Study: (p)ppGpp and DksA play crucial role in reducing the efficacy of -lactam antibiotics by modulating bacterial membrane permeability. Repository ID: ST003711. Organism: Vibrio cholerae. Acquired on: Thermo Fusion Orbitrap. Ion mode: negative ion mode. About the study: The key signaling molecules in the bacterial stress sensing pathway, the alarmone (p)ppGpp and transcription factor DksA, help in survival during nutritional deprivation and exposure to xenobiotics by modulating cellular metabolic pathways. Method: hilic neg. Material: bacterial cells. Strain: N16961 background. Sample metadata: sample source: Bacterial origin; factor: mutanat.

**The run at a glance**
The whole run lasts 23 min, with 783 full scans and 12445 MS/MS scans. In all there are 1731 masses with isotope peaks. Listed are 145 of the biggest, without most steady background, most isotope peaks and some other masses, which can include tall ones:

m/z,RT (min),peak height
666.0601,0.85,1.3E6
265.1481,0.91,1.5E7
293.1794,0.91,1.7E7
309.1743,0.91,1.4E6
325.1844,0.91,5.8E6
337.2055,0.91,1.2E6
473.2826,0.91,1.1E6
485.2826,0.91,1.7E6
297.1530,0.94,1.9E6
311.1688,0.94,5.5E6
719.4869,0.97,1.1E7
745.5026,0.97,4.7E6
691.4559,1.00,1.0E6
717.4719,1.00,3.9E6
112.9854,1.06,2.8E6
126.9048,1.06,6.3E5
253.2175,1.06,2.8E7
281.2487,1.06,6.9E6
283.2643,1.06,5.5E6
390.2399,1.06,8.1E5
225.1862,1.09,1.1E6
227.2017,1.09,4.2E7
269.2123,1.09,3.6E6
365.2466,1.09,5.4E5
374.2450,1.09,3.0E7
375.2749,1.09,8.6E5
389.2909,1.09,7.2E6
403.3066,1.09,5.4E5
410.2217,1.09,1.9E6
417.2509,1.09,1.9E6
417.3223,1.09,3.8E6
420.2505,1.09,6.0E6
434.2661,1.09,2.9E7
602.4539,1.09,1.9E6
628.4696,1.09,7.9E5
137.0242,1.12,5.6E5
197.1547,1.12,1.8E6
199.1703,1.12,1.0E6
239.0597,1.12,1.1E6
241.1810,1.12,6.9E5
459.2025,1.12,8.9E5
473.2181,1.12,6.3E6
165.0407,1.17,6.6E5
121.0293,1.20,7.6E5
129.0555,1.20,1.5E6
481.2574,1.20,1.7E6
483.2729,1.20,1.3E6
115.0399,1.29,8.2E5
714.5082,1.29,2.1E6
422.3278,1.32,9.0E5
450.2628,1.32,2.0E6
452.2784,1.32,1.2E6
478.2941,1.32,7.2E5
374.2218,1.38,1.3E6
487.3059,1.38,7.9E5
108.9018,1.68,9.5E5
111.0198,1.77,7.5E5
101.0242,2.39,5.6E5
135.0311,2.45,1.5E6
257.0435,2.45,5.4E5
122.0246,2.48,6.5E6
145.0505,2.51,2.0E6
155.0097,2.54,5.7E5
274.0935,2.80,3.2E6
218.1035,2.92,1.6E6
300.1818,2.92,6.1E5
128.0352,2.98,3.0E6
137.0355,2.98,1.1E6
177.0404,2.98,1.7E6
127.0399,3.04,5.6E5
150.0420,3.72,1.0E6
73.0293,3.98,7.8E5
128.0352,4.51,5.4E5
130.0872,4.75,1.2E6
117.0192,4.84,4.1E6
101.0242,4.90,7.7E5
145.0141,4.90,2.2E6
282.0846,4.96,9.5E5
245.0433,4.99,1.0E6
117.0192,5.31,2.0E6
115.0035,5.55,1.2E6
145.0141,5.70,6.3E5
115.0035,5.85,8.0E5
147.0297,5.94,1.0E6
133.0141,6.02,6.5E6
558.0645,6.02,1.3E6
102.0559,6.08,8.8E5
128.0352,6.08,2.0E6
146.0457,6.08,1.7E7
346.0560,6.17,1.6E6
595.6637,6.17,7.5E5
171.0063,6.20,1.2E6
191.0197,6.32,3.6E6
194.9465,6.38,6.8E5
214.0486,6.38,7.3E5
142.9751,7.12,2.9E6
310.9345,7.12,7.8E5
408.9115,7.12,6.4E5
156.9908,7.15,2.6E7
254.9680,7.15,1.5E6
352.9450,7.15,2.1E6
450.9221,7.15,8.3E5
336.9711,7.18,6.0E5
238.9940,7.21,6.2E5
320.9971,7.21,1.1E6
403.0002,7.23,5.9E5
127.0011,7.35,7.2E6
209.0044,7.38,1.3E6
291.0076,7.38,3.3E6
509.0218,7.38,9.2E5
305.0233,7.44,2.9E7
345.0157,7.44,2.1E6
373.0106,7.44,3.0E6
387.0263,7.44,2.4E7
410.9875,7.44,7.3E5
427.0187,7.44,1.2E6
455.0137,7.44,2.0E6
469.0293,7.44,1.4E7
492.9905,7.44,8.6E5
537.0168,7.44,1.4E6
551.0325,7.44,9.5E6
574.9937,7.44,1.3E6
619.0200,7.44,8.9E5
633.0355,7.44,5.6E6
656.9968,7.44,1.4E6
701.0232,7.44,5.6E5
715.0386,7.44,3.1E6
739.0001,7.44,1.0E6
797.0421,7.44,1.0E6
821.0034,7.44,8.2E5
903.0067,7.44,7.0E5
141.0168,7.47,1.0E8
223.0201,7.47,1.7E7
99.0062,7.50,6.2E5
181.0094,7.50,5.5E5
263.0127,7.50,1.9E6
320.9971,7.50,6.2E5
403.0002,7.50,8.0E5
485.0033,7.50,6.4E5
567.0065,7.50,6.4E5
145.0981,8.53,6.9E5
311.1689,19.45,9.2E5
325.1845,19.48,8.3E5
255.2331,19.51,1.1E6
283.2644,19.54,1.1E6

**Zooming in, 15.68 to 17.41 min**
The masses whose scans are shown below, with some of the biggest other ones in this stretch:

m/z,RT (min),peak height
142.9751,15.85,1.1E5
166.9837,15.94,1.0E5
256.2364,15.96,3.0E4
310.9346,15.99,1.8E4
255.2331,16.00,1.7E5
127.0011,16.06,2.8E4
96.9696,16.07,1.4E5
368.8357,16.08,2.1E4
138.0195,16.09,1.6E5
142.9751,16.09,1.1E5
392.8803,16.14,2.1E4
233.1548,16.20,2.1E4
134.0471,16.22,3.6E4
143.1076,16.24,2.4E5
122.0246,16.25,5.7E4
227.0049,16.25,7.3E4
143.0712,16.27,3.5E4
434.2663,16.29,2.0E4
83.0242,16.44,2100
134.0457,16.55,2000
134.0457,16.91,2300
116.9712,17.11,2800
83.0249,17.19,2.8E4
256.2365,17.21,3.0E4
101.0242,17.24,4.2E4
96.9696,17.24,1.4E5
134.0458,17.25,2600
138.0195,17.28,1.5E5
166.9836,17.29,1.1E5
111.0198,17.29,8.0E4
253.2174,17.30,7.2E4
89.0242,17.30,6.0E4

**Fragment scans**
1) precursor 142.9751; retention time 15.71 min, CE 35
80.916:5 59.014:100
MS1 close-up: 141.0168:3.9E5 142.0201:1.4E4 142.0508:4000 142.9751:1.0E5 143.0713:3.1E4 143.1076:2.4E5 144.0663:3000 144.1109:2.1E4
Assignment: Tentative composition C2H4ClO5-. Another ion of the same compound would help confirm this. Estimated probability 0.65. The spectrum may be mixed.

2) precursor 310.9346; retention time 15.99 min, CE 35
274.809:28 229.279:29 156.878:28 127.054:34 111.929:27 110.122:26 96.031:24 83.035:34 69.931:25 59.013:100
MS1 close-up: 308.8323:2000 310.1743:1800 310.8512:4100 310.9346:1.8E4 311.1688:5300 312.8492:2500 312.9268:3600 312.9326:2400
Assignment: No confident formula. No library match.

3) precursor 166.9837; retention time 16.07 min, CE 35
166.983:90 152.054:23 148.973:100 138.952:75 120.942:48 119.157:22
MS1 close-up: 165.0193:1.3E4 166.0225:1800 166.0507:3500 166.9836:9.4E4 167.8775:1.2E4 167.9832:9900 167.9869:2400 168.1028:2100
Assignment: Likely inorganic or metal-containing ion. Estimated probability 0.65.

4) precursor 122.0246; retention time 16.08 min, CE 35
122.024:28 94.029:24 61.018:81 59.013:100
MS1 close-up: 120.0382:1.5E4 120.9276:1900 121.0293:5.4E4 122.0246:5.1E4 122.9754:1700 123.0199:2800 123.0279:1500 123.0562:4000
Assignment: C6H4NO2-; most likely C6H5NO2 as [M-H]-. No structure assigned.

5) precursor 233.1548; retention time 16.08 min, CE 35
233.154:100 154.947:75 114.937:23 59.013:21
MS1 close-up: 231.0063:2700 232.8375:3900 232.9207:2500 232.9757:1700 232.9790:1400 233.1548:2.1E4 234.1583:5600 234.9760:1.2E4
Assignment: Tentative composition C15H21O2-.

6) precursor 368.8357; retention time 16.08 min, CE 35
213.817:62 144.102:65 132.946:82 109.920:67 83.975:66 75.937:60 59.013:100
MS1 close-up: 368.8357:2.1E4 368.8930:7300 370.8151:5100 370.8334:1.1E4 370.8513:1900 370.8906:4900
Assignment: Likely inorganic or metal-containing ion. Estimated probability 0.65.

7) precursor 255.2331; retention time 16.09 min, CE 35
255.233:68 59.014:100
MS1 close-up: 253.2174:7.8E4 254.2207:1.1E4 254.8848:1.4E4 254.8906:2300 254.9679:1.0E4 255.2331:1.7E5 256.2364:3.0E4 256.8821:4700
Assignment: C16H31O2-; most likely C16H32O2 as [M-H]-. No structure assigned. Estimated probability 0.75.
Annotated peaks: m/z 255.233 precursor; m/z 59.014 C2H3O2-
Candidates for C16H32O2 [M-H]-, with the chance of each: Tetradecyl acetate, CCCCCCCCCCCCCCOC(C)=O (0.23); other (0.77)

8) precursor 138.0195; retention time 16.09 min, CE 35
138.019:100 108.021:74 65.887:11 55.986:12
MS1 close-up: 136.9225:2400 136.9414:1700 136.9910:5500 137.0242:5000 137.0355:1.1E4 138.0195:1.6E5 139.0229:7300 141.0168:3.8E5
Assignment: Tentative composition C6H4NO3-.

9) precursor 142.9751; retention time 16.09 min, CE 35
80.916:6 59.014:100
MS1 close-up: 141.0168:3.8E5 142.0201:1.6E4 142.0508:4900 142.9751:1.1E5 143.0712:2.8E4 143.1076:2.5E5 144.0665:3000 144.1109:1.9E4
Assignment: Tentative composition C2H4ClO5-. Another ion of the same compound would help confirm this. Estimated probability 0.68. The spectrum may be mixed.

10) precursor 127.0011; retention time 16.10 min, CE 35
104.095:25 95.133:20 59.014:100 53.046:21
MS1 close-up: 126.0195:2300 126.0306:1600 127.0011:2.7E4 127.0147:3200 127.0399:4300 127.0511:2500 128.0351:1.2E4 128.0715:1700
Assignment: Tentative composition C3H4NaO4-. Another ion of the same compound would help confirm this. Estimated probability 0.88.
Annotated peaks: m/z 59.014 C2H3O2- (loss of CHNaO2)

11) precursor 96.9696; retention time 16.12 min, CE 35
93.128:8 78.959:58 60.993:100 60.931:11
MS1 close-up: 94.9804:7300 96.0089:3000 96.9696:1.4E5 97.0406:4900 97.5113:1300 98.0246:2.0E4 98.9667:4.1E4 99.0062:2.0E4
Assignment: CH2ClO3-; most likely CH3ClO3 as [M-H]-. No structure assigned. This scan alone may not settle the call. Estimated probability 0.77.
Annotated peaks: m/z 78.959 CClO2- (loss of H2O); m/z 60.993 CHO3- (loss of HCl)
Candidates, with the chance of each: chloromethanetriol, OC(O)(O)Cl as [M-H]- (0.21); Carbonic acid, O=C(O)O as [M+Cl]- (0.06); other (0.73)

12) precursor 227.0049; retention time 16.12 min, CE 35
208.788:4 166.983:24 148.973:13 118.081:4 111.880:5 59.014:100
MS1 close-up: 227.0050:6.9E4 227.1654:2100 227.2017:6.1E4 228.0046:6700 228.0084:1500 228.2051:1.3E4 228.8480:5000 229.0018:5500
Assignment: Precursor loses C2H4O2 to 166.983. Tentative formulas, best first: C6H11O5S2-, score 0.42. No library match.

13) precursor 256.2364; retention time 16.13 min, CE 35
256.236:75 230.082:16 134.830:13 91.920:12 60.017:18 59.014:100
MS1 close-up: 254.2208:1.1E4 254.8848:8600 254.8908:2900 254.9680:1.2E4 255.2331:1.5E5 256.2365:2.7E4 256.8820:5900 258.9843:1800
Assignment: C16H31O2-; most likely C16H32O2 as [M-H]-. No structure assigned. The selected precursor is its M+1 isotope peak. Estimated probability 0.81.

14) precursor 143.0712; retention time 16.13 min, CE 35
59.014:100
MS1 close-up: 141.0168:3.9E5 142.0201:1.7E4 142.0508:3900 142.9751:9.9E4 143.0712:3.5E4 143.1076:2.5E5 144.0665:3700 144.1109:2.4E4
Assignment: C7H11O3-; most likely C7H12O3 as [M-H]-. No structure assigned. Estimated probability 0.80. The spectrum may be mixed.
Annotated peaks: m/z 59.014 C2H3O2- (loss of C5H8O)

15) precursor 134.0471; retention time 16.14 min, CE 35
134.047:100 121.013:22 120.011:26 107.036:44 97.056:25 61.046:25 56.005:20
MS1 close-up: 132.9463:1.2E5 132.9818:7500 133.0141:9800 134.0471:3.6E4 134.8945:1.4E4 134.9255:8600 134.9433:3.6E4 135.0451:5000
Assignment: Tentative composition C5H4N5-.

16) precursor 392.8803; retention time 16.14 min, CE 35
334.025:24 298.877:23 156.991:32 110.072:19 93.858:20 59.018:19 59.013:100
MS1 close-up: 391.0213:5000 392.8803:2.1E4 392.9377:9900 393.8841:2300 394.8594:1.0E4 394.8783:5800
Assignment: No confident formula. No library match.

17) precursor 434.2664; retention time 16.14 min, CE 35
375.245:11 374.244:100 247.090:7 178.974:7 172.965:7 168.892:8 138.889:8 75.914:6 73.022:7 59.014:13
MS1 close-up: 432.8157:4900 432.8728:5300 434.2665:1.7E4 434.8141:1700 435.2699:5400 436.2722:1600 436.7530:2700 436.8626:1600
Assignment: Tentative composition C23H36N3O5-. This scan alone may not settle the call. Estimated probability 0.87.
Annotated peaks: m/z 374.244 C21H32N3O3- (loss of C2H4O2); m/z 59.014 C2H3O2-

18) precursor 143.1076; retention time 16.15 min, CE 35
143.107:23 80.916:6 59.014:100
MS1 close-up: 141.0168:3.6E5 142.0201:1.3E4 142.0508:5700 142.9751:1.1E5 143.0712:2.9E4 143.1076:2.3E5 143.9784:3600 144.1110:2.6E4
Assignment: C8H15O2-; most likely C8H16O2 as [M-H]-. No structure assigned. Estimated probability 0.79.
Annotated peaks: m/z 143.107 precursor; m/z 59.014 C2H3O2- (loss of C6H12)
Candidates for C8H16O2 [M-H]-, with the chance of each: Hexyl acetate, CCCCCCOC(C)=O (0.25); other (0.75)

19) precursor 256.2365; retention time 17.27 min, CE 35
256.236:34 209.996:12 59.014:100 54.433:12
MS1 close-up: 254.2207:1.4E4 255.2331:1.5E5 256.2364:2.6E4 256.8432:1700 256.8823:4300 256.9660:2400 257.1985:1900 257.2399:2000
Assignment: Ion formula C16H31O2-; adduct and structure open. The selected precursor is its M+1 isotope peak. Estimated probability 0.98.

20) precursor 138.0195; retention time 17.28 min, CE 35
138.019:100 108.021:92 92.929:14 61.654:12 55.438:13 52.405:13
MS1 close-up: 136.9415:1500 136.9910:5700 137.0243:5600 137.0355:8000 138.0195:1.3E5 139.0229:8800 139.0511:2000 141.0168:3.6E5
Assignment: Ion formula C6H4NO3-; adduct and structure open. This scan alone may not settle the call.

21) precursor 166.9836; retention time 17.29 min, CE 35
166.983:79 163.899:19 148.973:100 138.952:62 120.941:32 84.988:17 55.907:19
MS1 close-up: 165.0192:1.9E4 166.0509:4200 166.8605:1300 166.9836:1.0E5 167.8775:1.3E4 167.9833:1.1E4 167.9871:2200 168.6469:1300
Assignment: Likely inorganic or metal-containing ion. This scan alone may not settle the call. Estimated probability 0.78.

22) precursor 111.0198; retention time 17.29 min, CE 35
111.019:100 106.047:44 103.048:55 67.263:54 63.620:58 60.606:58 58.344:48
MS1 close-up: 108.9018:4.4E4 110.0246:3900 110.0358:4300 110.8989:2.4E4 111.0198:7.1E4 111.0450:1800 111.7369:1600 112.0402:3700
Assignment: Tentative composition C4H3N2O2-. This scan alone may not settle the call. Some main peaks are unassigned, so the spectrum may be mixed.

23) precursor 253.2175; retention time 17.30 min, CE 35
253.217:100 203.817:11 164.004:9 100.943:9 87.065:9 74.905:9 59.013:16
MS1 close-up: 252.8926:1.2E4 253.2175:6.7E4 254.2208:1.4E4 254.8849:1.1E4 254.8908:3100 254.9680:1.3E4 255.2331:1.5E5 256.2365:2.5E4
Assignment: Tentative composition C16H29O2-.

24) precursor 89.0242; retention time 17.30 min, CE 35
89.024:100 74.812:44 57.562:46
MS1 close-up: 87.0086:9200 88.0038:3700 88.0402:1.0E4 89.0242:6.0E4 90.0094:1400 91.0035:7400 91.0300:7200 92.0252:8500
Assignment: Ion formula C3H5O3-; adduct and structure open. May be an in-source fragment.

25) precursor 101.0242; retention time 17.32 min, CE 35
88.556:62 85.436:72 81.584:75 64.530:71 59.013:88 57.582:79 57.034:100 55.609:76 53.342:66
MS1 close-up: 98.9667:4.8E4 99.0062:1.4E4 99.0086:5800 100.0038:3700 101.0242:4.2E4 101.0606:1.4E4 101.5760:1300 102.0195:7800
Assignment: Ion formula C4H5O3-; adduct and structure open. Some main peaks are unassigned, so the spectrum may be mixed.

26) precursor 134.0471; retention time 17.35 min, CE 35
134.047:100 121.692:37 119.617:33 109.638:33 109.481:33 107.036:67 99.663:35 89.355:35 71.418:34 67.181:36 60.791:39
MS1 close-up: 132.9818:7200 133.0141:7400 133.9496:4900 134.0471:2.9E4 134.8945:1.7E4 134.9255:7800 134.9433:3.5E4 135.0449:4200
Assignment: Ion formula C5H4N5-; adduct and structure open. This scan alone may not settle the call. Some main peaks are unassigned, so the spectrum may be mixed.

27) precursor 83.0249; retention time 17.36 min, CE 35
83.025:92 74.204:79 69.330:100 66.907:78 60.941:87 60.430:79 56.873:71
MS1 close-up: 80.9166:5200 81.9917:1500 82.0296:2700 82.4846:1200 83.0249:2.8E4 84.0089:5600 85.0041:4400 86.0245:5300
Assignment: Tentative composition C3H3N2O-. This scan alone may not settle the call. Some main peaks are unassigned, so the spectrum may be mixed.

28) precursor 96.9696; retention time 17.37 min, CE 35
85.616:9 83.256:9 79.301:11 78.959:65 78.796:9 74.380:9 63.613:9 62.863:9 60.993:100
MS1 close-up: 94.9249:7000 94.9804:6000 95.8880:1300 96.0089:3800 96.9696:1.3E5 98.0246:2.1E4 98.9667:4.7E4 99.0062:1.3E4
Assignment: CH2ClO3-; most likely CH3ClO3 as [M-H]-. No structure assigned. This scan alone may not settle the call. Estimated probability 0.78.
Annotated peaks: m/z 78.959 CClO2- (loss of H2O); m/z 60.993 CHO3- (loss of HCl)
Candidates, with the chance of each: chloromethanetriol, OC(O)(O)Cl as [M-H]- (0.28); Carbonic acid, O=C(O)O as [M+Cl]- (0.09); other (0.63)

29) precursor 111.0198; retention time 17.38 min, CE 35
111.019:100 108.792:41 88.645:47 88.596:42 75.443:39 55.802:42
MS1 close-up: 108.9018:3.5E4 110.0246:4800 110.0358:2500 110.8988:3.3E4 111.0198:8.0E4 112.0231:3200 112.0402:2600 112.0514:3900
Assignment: Tentative composition C4H3N2O2-. This scan alone may not settle the call. Some main peaks are unassigned, so the spectrum may be mixed.

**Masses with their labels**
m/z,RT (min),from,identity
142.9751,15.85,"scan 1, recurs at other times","tentatively C2H4ClO5- (the spectrum may be mixed) (perhaps background, or a peak's tail)"
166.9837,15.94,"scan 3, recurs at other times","probably an inorganic or metal-containing ion (perhaps background, or a peak's tail)"
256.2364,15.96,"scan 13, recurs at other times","perhaps an isotope peak of C16H31O2- (perhaps background, or a peak's tail)"
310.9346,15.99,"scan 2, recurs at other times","unlabelled (perhaps background, or a peak's tail)"
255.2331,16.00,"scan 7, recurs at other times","probably C16H32O2 [M-H]- (perhaps background, or a peak's tail)"
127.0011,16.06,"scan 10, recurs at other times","tentatively C3H4NaO4- (perhaps background, or a peak's tail)"
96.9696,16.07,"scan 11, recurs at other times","probably CH3ClO3 [M-H]- (perhaps background, or a peak's tail)"
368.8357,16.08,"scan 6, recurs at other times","probably an inorganic or metal-containing ion (perhaps background, or a peak's tail)"
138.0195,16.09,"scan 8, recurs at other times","tentatively C6H4NO3- (perhaps background, or a peak's tail)"
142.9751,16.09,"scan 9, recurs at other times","tentatively C2H4ClO5- (the spectrum may be mixed) (perhaps background, or a peak's tail)"
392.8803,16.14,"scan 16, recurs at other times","unlabelled (perhaps background, or a peak's tail)"
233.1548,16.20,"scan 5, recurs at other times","tentatively C15H21O2- (perhaps background, or a peak's tail)"
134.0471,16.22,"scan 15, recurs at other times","tentatively C5H4N5- (perhaps background, or a peak's tail)"
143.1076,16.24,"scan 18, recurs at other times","probably C8H16O2 [M-H]- (perhaps background, or a peak's tail)"
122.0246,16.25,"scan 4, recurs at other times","probably C6H5NO2 [M-H]- (perhaps background, or a peak's tail)"
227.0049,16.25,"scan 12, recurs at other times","unlabelled (perhaps background, or a peak's tail)"
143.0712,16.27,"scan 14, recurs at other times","probably C7H12O3 [M-H]- (the spectrum may be mixed) (perhaps background, or a peak's tail)"
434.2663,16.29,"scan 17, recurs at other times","tentatively C23H36N3O5- (perhaps background, or a peak's tail)"
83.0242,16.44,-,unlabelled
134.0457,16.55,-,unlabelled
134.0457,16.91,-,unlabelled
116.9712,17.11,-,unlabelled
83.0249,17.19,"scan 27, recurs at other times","tentatively C3H3N2O- (the spectrum may be mixed) (perhaps background, or a peak's tail)"
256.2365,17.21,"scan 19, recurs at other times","perhaps an isotope peak of C16H31O2- (perhaps background, or a peak's tail)"
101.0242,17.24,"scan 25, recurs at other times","probably C4H5O3- (the spectrum may be mixed) (perhaps background, or a peak's tail)"
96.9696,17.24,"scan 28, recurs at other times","probably CH3ClO3 [M-H]- (perhaps background, or a peak's tail)"
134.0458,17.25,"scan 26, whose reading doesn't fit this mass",unlabelled
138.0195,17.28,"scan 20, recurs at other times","probably C6H4NO3- (perhaps background, or a peak's tail)"
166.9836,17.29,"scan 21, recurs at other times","probably an inorganic or metal-containing ion (perhaps background, or a peak's tail)"
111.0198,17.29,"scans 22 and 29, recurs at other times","tentatively C4H3N2O2- (the spectrum may be mixed) (perhaps background, or a peak's tail)"
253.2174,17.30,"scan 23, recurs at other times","tentatively C16H29O2- (perhaps background, or a peak's tail)"
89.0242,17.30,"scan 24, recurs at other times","probably C3H5O3- (perhaps background, or a peak's tail)"